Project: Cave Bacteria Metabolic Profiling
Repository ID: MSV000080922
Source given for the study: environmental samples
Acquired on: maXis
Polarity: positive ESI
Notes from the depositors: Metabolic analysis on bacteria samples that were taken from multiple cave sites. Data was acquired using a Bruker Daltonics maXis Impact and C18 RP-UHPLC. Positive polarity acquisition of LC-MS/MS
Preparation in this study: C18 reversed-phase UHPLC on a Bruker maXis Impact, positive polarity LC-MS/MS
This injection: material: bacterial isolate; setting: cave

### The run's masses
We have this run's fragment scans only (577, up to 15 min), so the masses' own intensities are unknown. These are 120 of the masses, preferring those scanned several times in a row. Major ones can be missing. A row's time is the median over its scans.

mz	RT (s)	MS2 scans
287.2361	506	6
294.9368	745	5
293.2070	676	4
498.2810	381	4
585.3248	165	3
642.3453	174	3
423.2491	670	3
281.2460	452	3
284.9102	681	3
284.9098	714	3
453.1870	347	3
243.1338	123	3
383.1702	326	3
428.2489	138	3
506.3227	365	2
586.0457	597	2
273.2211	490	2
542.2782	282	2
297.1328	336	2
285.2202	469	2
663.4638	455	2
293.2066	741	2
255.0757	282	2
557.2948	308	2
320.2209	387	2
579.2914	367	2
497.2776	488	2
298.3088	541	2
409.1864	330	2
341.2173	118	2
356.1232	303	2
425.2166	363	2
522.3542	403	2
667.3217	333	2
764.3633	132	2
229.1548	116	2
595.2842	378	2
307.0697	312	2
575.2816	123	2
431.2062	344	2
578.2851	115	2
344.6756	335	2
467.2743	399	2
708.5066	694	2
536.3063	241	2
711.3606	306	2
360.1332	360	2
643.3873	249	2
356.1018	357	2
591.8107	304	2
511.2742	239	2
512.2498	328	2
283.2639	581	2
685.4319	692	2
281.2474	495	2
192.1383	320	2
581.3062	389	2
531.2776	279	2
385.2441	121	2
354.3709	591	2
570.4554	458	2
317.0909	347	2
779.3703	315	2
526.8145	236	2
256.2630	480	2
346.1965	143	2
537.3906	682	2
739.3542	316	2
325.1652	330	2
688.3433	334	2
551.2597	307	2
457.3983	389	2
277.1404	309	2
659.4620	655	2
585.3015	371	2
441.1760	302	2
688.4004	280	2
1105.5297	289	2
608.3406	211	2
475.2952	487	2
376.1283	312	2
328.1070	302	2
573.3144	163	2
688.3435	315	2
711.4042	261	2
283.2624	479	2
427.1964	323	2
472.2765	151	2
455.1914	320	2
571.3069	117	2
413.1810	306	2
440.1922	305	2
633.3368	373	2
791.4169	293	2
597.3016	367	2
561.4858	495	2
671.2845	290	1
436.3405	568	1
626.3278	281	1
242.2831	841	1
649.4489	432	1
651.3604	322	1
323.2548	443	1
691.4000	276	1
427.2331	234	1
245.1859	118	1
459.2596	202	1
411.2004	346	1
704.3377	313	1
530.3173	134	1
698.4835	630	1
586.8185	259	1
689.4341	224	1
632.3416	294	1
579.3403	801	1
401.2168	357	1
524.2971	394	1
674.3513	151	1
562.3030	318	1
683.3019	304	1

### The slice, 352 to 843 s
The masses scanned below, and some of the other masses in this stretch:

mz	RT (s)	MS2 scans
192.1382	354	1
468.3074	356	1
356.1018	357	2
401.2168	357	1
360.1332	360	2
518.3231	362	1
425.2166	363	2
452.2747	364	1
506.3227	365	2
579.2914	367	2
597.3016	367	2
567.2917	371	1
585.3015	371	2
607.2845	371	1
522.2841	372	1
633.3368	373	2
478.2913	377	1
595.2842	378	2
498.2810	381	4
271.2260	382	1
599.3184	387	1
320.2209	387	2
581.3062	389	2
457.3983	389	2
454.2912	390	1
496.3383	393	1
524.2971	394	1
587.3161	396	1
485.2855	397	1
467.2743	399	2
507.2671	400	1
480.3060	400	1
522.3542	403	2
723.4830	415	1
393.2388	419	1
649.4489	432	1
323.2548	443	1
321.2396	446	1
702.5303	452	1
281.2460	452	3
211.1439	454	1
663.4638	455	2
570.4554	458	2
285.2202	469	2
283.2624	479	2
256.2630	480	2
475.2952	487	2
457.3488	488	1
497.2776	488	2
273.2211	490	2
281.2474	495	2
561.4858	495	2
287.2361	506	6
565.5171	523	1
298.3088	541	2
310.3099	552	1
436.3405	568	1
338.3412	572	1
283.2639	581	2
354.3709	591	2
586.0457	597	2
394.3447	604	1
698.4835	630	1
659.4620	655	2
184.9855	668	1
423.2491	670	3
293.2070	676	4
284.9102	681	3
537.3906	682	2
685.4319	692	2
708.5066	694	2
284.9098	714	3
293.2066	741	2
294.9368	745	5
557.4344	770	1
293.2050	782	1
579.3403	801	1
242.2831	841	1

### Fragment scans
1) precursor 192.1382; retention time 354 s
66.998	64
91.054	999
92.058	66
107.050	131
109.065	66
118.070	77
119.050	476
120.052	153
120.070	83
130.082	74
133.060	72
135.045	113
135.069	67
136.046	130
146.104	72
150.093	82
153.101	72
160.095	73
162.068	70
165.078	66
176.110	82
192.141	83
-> Composition C12H18NO+; not identified further.
Fragment ions:
150.093 C9H12NO+ (C3H6 lost)
119.050 C8H7O+ (C4H11N lost)
109.065 C7H9O+ (C5H9N lost)
107.050 C7H7O+ (C5H11N lost)
91.054 C7H7+

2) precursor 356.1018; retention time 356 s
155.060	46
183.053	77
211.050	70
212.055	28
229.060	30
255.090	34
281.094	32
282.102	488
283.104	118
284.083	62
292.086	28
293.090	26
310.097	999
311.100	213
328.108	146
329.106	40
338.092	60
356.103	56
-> Ion C21H14N3O3+, likely [M+H]+ of C21H13N3O3; structure open.
Structure candidates for C21H13N3O3 [M+H]+, most likely first:
Pityriacitrin B, O=C(O)c1cc2c([nH]c3ccccc32)c(C(=O)c2c[nH]c3ccccc23)n1: 43%
O=C(O)c1cc2c([nH]c3ccccc32)c(=O)c(-c2c[nH]c3ccccc23)n1: 10%
something else: 47%
Fragment ions:
356.103 precursor
338.092 C21H12N3O2+ (H2O lost)
328.108 C20H14N3O2+ (CO lost)
310.097 C20H12N3O+ (CH2O2 lost)
284.083 C18H10N3O+ (C3H4O2 lost)
282.102 C19H12N3+ (C2H2O3 lost)
211.050 C12H7N2O2+
183.053 C11H7N2O+
155.060 C10H7N2+

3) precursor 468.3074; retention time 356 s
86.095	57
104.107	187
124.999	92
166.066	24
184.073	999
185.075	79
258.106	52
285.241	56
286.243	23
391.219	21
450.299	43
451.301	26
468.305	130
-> [M+H]+ of LPC 14:0, C22H46NO7P (rule-based lipid annotation).
Fragment ions:
468.305 precursor
450.299 C22H45NO6P+ (H2O lost)
285.241 C17H33O3+
124.999 C2H6O4P+
104.107 C5H14NO+
86.095 C5H12N+

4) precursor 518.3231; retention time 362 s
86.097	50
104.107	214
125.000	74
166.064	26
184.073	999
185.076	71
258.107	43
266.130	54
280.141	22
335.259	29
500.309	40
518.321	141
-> LPC 18:3, C26H48NO7P, [M+H]+; lysophosphatidylcholine by its class-specific fragments.
Fragment ions:
518.321 precursor
500.309 C26H47NO6P+ (H2O lost)
184.073 C5H15NO4P+
125.000 C2H6O4P+
104.107 C5H14NO+
86.097 C5H12N+

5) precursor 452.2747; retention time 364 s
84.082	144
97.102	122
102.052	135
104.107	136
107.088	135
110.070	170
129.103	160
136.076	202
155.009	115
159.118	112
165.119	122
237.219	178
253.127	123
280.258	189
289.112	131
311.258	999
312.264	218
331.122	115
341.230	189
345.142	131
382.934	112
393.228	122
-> Level 3: LPE 16:1 | C21H42NO7P | [M+H]+.
Fragment ions:
311.258 C19H35O3+
237.219 C16H29O+
159.118 C12H15+
155.009 C3H8O5P+
136.076 C8H10NO+
97.102 C7H13+
84.082 C5H10N+

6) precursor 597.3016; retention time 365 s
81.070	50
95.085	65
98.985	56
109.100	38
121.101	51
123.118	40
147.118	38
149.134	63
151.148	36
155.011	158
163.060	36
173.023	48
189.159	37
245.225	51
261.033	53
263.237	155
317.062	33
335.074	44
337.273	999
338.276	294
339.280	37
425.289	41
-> A weak lead: LPI 18:2, C27H49O12P, [M+H]+.
Fragment ions:
425.289 C24H41O6+
337.273 C21H37O3+
335.074 C9H20O11P+
263.237 C18H31O+
245.225 C18H29+
149.134 C11H17+
123.118 C9H15+
121.101 C9H13+
98.985 H4O4P+
95.085 C7H11+
81.070 C6H9+

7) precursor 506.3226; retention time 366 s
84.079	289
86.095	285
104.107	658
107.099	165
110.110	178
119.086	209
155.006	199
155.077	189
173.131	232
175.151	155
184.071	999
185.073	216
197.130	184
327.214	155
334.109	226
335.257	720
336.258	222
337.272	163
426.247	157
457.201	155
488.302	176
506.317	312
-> Lipid: LPC 17:2 (C25H48NO7P, [M+H]+). Double-bond position and branching are not determined.
Fragment ions:
337.272 C21H37O3+
335.257 C21H35O3+
184.071 C5H15NO4P+
173.131 C13H17+
119.086 C9H11+
104.107 C5H14NO+
86.095 C5H12N+
84.079 C5H10N+

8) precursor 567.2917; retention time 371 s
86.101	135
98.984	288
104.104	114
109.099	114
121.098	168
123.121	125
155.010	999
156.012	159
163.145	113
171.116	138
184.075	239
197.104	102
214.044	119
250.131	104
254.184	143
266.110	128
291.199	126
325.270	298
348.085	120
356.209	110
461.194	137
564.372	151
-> Ion formula probably C26H48O11P+. This ion alone may not settle the call.
Fragment ions:
325.270 C20H37O3+
197.104 C7H17O6+
171.116 C13H15+
155.010 C3H8O5P+
98.984 H4O4P+

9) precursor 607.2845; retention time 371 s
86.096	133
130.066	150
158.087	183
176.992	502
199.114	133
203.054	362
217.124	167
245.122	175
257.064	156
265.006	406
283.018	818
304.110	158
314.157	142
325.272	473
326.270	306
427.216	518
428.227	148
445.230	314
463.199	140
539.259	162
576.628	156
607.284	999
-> Mass differences fit C6H10O5 to 445.230, C6H12O6 to 427.216. By mass alone: 86.096 C5H12N+.

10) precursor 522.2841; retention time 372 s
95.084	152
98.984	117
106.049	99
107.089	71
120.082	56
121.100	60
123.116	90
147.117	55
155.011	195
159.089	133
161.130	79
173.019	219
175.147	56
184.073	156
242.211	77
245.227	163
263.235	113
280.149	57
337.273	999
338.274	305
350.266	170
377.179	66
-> By mass alone: 106.049 C3H8NO3+. Candidate ion formulas, none certain: C24H45NO9P+, score 0.16. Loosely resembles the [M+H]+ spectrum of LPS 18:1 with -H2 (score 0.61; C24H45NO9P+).

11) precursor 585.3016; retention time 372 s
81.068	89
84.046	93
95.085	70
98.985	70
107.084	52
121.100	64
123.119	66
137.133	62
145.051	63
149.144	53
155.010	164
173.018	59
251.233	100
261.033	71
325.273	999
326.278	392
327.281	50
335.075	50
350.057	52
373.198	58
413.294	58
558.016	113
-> Probably LPI 17:1, C26H49O12P, as [M+H]+.
Fragment ions:
413.294 C23H41O6+
373.198 C15H34O8P+
335.075 C9H20O11P+
325.273 C20H37O3+
155.010 C3H8O5P+
137.133 C10H17+
123.119 C9H15+
121.100 C9H13+
107.084 C8H11+
98.985 H4O4P+
95.085 C7H11+
81.068 C6H9+

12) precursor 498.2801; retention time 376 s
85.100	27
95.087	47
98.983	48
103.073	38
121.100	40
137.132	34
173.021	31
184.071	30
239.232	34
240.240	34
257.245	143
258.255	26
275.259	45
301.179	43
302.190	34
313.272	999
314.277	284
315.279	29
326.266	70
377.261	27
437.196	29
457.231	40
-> Composition C22H45NO9P+; not identified further. Class: Glycerophospholipids.
Fragment ions:
326.266 C19H36NO3+
313.272 C19H37O3+
275.259 C16H35O3+
257.245 C16H33O2+
98.983 H4O4P+
95.087 C7H11+

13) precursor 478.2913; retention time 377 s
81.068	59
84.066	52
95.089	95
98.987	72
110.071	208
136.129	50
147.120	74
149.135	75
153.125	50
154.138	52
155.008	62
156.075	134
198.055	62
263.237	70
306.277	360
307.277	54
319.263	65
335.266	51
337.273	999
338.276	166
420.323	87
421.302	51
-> Lipid: LPE 18:2 (C23H44NO7P, [M+H]+).
Fragment ions:
337.273 C21H37O3+
319.263 C21H35O2+
306.277 C20H36NO+
263.237 C18H31O+
198.055 C12H8NO2+
153.125 C10H17O+
81.068 C6H9+

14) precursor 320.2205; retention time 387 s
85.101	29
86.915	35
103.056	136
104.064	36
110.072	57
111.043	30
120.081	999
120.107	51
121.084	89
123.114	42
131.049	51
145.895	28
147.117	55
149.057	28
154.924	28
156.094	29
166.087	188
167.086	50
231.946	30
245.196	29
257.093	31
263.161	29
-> Level 3: C19H29NO3 | [M+H]+ | Phe-C10:0 or isomer | CCCCCCCCCC(=O)NC(Cc1ccccc1)C(=O)O.
Fragment ions:
167.086 C13H11+
166.087 C9H12NO2+
131.049 C9H7O+
120.081 C8H10N+
103.056 C8H7+
85.101 C6H13+

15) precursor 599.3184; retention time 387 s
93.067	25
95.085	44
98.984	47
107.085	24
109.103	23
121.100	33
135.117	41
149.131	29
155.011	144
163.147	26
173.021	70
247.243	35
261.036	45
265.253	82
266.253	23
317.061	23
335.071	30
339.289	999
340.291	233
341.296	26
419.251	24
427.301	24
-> Ion C27H52O12P+, likely [M+H]+ of C27H51O12P; structure open. Class: Glycerophospholipids.
Fragment ions:
339.289 C21H39O3+
265.253 C18H33O+
173.021 C3H10O6P+
155.011 C3H8O5P+
135.117 C10H15+
98.984 H4O4P+
95.085 C7H11+

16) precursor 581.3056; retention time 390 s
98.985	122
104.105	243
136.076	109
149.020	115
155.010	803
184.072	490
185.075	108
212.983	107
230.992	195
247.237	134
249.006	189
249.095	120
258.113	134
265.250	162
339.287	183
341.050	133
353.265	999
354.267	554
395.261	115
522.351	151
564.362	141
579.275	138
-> By mass alone: 104.105 C5H14NO+.

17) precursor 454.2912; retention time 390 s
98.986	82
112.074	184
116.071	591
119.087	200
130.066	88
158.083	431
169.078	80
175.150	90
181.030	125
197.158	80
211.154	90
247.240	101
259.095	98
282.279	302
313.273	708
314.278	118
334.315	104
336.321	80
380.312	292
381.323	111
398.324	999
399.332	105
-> Level 3: LPE 16:0 | C21H44NO7P | [M+H]+.
Fragment ions:
313.273 C19H37O3+
282.279 C18H36NO+
259.095 C8H20O7P+
247.240 C18H31+
158.083 C7H12NO3+
130.066 C9H8N+
119.087 C9H11+
116.071 C5H10NO2+
112.074 C6H10NO+
98.986 H4O4P+

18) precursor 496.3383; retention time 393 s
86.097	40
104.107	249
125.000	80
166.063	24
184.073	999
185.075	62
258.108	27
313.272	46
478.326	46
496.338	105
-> [M+H]+ of LPC 16:0, C24H50NO7P (rule-based lipid annotation).
Fragment ions:
496.338 precursor
478.326 C24H49NO6P+ (H2O lost)
313.272 C19H37O3+
184.073 C5H15NO4P+
125.000 C2H6O4P+
104.107 C5H14NO+

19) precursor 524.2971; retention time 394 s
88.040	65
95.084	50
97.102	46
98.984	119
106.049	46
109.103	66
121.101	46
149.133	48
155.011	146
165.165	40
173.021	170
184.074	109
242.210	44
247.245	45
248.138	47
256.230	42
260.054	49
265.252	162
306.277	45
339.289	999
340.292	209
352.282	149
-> [M+H]+ of C24H46NO9P. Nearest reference: LPS 18:1; the fit is partial. The chain is known only by its carbons and double bonds. Belongs to lysophosphatidylserine.
Fragment ions:
352.282 C21H38NO3+
339.289 C21H39O3+
265.252 C18H33O+
173.021 C3H10O6P+
155.011 C3H8O5P+
121.101 C9H13+
106.049 C3H8NO3+
98.984 H4O4P+
88.040 C3H6NO2+

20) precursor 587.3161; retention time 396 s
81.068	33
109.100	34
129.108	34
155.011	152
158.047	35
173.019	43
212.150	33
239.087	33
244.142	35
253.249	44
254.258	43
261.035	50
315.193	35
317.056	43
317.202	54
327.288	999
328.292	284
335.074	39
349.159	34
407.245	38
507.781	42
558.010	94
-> A weak lead: LPI 17:0, C26H51O12P, [M+H]+.
Fragment ions:
327.288 C20H39O3+
173.019 C3H10O6P+

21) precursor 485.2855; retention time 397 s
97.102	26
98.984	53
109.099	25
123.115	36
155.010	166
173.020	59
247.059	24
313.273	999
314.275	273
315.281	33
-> [M+H]+ of C22H45O9P. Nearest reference: LPG 16:0; the fit is partial. Class: lysophosphatidylglycerol.
Fragment ions:
313.273 C19H37O3+
173.020 C3H10O6P+
155.010 C3H8O5P+
109.099 C8H13+

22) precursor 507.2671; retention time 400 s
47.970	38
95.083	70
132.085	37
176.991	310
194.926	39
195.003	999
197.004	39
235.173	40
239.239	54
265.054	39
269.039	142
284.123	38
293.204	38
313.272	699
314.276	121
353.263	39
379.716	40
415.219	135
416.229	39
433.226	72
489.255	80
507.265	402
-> Appears at about the same time as scan 21, and the two masses fit one molecule, C22H45O9P, as [M+H]+ there and [M+Na]+ here. Probably LPG 16:0, C22H45O9P, as [M+Na]+.
Fragment ions:
507.265 precursor
489.255 C22H43NaO8P+ (H2O lost)
415.219 C19H37NaO6P+ (C3H8O3 lost)
313.272 C19H37O3+
239.239 C16H31O+
176.991 C3H7NaO5P+

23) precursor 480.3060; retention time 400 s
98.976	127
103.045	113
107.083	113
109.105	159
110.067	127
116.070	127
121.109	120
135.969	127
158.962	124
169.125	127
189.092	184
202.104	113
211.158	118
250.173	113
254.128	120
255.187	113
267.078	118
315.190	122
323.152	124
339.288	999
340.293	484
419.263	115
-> Fragments are those of a lysophosphatidylethanolamine. Mass fits LPE 18:1, C23H46NO7P, as [M+H]+.
Fragment ions:
339.288 C21H39O3+
315.190 C13H32O6P+
189.092 C12H13O2+
116.070 C5H10NO2+

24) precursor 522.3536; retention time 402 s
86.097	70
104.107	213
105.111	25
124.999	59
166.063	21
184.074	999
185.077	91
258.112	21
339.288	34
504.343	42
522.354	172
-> [M+H]+ of LPC 18:1, C26H52NO7P (rule-based lipid annotation). Double-bond position and branching are not determined.
Fragment ions:
522.354 precursor
504.343 C26H51NO6P+ (H2O lost)
124.999 C2H6O4P+
104.107 C5H14NO+
86.097 C5H12N+

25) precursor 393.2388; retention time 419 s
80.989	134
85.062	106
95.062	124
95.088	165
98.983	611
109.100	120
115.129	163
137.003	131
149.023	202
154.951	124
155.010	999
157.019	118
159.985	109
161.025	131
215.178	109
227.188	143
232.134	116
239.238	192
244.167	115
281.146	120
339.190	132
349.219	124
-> By mass alone: 95.062 C5H7N2+.

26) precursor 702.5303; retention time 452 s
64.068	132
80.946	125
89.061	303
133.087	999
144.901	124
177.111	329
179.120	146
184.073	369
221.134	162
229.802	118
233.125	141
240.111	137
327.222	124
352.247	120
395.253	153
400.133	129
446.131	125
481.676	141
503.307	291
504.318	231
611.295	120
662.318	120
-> By mass alone: 89.061 C4H9O2+.

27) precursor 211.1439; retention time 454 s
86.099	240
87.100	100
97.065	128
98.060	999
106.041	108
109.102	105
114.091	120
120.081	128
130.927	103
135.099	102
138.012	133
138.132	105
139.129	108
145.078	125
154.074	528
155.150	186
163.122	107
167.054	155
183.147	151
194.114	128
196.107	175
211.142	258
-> Tentatively Cyclo(proline-leucine), CC(C)CC1NC(=O)C2CCCN2C1=O or a related isomer (C11H18N2O2, [M+H]+).
Fragment ions:
211.142 precursor
183.147 C10H19N2O+ (CO lost)
163.122 C10H15N2+ (CH4O2 lost)
145.078 C9H9N2+
120.081 C8H10N+ (C3H9NO2 lost)
114.091 C6H12NO+ (C5H7NO lost)
109.102 C8H13+
98.060 C5H8NO+
97.065 C6H9O+

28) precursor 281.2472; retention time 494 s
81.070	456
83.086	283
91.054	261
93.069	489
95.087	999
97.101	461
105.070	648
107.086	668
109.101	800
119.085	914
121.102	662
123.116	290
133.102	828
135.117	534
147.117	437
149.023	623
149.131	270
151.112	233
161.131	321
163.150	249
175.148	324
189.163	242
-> Composition C18H33O2+; not identified further. Class: Fatty Acyls.
Fragment ions:
163.150 C12H19+
151.112 C10H15O+
149.131 C11H17+
147.117 C11H15+
135.117 C10H15+
133.102 C10H13+
123.116 C9H15+
121.102 C9H13+
119.085 C9H11+
109.101 C8H13+
107.086 C8H11+
105.070 C8H9+
97.101 C7H13+
95.087 C7H11+
93.069 C7H9+
91.054 C7H7+
83.086 C6H11+
81.070 C6H9+

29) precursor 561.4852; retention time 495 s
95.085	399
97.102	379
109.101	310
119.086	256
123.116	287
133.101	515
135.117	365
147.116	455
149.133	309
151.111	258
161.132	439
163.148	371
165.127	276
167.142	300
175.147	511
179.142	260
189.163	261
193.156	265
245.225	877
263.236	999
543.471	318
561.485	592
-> Composition C36H65O4+; not identified further. Class: Fatty Acyls.
Fragment ions:
561.485 precursor
543.471 C36H63O3+ (H2O lost)
263.236 C18H31O+
245.225 C18H29+
189.163 C14H21+
179.142 C12H19O+
175.147 C13H19+
167.142 C11H19O+
165.127 C11H17O+
163.148 C12H19+
161.132 C12H17+
151.111 C10H15O+
149.133 C11H17+
147.116 C11H15+
135.117 C10H15+
133.101 C10H13+
123.116 C9H15+
119.086 C9H11+
109.101 C8H13+
97.102 C7H13+
95.085 C7H11+

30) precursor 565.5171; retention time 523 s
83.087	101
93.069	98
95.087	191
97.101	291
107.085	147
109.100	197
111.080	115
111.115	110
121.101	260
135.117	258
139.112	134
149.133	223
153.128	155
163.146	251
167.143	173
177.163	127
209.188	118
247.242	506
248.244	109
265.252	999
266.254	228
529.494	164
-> Composition C36H69O4+; not identified further. Class: Fatty Acyls.
Fragment ions:
529.494 C36H65O2+ (2 H2O lost)
265.252 C18H33O+
247.242 C18H31+
209.188 C14H25O+
177.163 C13H21+
167.143 C11H19O+
163.146 C12H19+
153.128 C10H17O+
149.133 C11H17+
139.112 C9H15O+
135.117 C10H15+
121.101 C9H13+
111.115 C8H15+
111.080 C7H11O+
109.100 C8H13+
107.085 C8H11+
97.101 C7H13+
95.087 C7H11+
93.069 C7H9+
83.087 C6H11+

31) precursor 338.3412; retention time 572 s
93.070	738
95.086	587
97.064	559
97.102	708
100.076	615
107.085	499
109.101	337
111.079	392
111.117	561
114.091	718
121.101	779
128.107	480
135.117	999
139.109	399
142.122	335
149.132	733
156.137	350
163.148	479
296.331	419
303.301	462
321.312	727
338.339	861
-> Level 3: C22H43NO | [M+H]+ | FA 22:1 amide or isomer. Compound class: fatty acid amide.
Fragment ions:
338.339 precursor
321.312 C22H41O+ (NH3 lost)
163.148 C12H19+
156.137 C9H18NO+
149.132 C11H17+
142.122 C8H16NO+
135.117 C10H15+
128.107 C7H14NO+
121.101 C9H13+
114.091 C6H12NO+
111.117 C8H15+
111.079 C7H11O+
109.101 C8H13+
107.085 C8H11+
100.076 C5H10NO+
97.102 C7H13+
97.064 C6H9O+
95.086 C7H11+
93.070 C7H9+

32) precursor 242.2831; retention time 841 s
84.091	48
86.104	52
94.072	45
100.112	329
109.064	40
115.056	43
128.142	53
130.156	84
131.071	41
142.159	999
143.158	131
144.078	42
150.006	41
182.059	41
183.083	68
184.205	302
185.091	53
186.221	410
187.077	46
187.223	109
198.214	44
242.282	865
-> [M]+ of C16H36N: Tetrabutylammonium, CCCC[N+](CCCC)(CCCC)CCCC. Class: Organonitrogen compounds.
Structure candidates for C16H36N [M]+, most likely first:
Tetrabutylammonium, CCCC[N+](CCCC)(CCCC)CCCC: 92%
something else: 8%
Fragment ions:
242.282 precursor
186.221 C12H28N+ (C4H8 lost)
184.205 C12H26N+ (C4H10 lost)
142.159 C9H20N+
128.142 C8H18N+
100.112 C6H14N+

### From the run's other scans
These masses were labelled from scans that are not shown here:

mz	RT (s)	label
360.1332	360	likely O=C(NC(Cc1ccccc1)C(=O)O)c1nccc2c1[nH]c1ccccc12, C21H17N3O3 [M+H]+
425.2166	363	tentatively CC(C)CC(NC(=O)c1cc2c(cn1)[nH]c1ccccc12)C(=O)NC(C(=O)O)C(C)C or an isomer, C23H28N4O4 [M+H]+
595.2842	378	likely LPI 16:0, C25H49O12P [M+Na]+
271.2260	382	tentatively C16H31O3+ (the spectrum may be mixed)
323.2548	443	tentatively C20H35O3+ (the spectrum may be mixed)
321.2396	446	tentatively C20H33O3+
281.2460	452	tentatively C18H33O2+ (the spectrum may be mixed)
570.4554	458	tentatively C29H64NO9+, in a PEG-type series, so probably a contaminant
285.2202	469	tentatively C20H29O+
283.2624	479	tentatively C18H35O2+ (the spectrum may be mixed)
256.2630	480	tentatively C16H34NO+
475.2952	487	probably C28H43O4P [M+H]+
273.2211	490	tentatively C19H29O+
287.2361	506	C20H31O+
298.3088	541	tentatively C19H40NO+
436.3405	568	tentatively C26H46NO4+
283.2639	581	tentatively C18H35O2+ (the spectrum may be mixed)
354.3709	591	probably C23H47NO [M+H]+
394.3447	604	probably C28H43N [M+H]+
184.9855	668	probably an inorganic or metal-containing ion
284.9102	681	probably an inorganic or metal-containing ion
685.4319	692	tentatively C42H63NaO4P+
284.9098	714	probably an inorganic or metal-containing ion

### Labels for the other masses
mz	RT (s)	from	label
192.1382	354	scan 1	C12H18NO+
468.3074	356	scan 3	LPC 14:0, C22H46NO7P [M+H]+
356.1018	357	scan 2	probably C21H13N3O3 [M+H]+
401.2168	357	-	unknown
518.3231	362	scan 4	LPC 18:3, C26H48NO7P [M+H]+
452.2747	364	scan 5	LPE 16:1, C21H42NO7P [M+H]+
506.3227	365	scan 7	LPC 17:2, C25H48NO7P [M+H]+
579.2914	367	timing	probably [M+H-H2O]+ of the molecule that gives 597.3016 (tentatively LPI 18:2)
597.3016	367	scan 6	tentatively LPI 18:2, C27H49O12P [M+H]+
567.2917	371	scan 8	tentatively C26H48O11P+
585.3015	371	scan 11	likely LPI 17:1, C26H49O12P [M+H]+, often an added standard
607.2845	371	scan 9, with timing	probably [M+Na]+ of the molecule that gives 585.3015 (likely LPI 17:1), often an added standard
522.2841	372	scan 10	unknown
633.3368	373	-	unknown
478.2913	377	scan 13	LPE 18:2, C23H44NO7P [M+H]+
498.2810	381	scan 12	C22H45NO9P+
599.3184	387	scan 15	probably C27H51O12P [M+H]+
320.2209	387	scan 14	tentatively Phe-C10:0 or an isomer, C19H29NO3 [M+H]+
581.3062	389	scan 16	unknown
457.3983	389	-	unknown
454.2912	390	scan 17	LPE 16:0, C21H44NO7P [M+H]+
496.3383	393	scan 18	LPC 16:0, C24H50NO7P [M+H]+
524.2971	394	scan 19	tentatively LPS 18:1 or an isomer, C24H46NO9P [M+H]+
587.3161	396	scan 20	tentatively LPI 17:0, C26H51O12P [M+H]+
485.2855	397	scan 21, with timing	probably [M+H]+ of the molecule that gives 507.2671 (likely LPG 16:0)
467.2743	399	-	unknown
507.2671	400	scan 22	likely LPG 16:0, C22H45O9P [M+Na]+
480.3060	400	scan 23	LPE 18:1, C23H46NO7P [M+H]+
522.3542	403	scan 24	LPC 18:1, C26H52NO7P [M+H]+
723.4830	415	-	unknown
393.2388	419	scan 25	unknown
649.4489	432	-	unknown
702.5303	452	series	likely a PEG-type polymer or detergent, one of a series 44.026 Da apart in neutral mass
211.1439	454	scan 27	tentatively Cyclo(proline-leucine) or an isomer, C11H18N2O2 [M+H]+
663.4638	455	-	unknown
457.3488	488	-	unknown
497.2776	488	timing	probably [M+Na]+ of the molecule that gives 475.2952 (C28H43O4P)
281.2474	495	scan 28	C18H33O2+
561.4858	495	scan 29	C36H65O4+
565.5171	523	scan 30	C36H69O4+
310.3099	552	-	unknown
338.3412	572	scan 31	tentatively FA 22:1 amide or an isomer, C22H43NO [M+H]+, usually a lab contaminant
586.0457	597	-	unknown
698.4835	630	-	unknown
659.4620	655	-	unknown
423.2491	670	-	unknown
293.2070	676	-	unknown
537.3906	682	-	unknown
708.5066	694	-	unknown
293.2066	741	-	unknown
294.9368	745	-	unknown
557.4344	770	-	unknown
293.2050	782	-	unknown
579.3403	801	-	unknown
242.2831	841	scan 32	Tetrabutylammonium, C16H36N [M]+, usually a lab contaminant

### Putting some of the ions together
- At 367 s, 2 masses probably come from one molecule, tentatively LPI 18:2 (C27H49O12P): 597.3016 [M+H]+ and 579.2914 [M+H-H2O]+.
- At 371 s, 2 masses probably come from one molecule, likely LPI 17:1 (C26H49O12P), often an added standard: 585.3015 [M+H]+ and 607.2845 [M+Na]+.
- At 400 s, 2 masses probably come from one molecule, likely LPG 16:0 (C22H45O9P): 507.2671 [M+Na]+ and 485.2855 [M+H]+.
- At 487 s, 2 masses probably come from one molecule, C28H43O4P: 475.2952 [M+H]+ and 497.2776 [M+Na]+.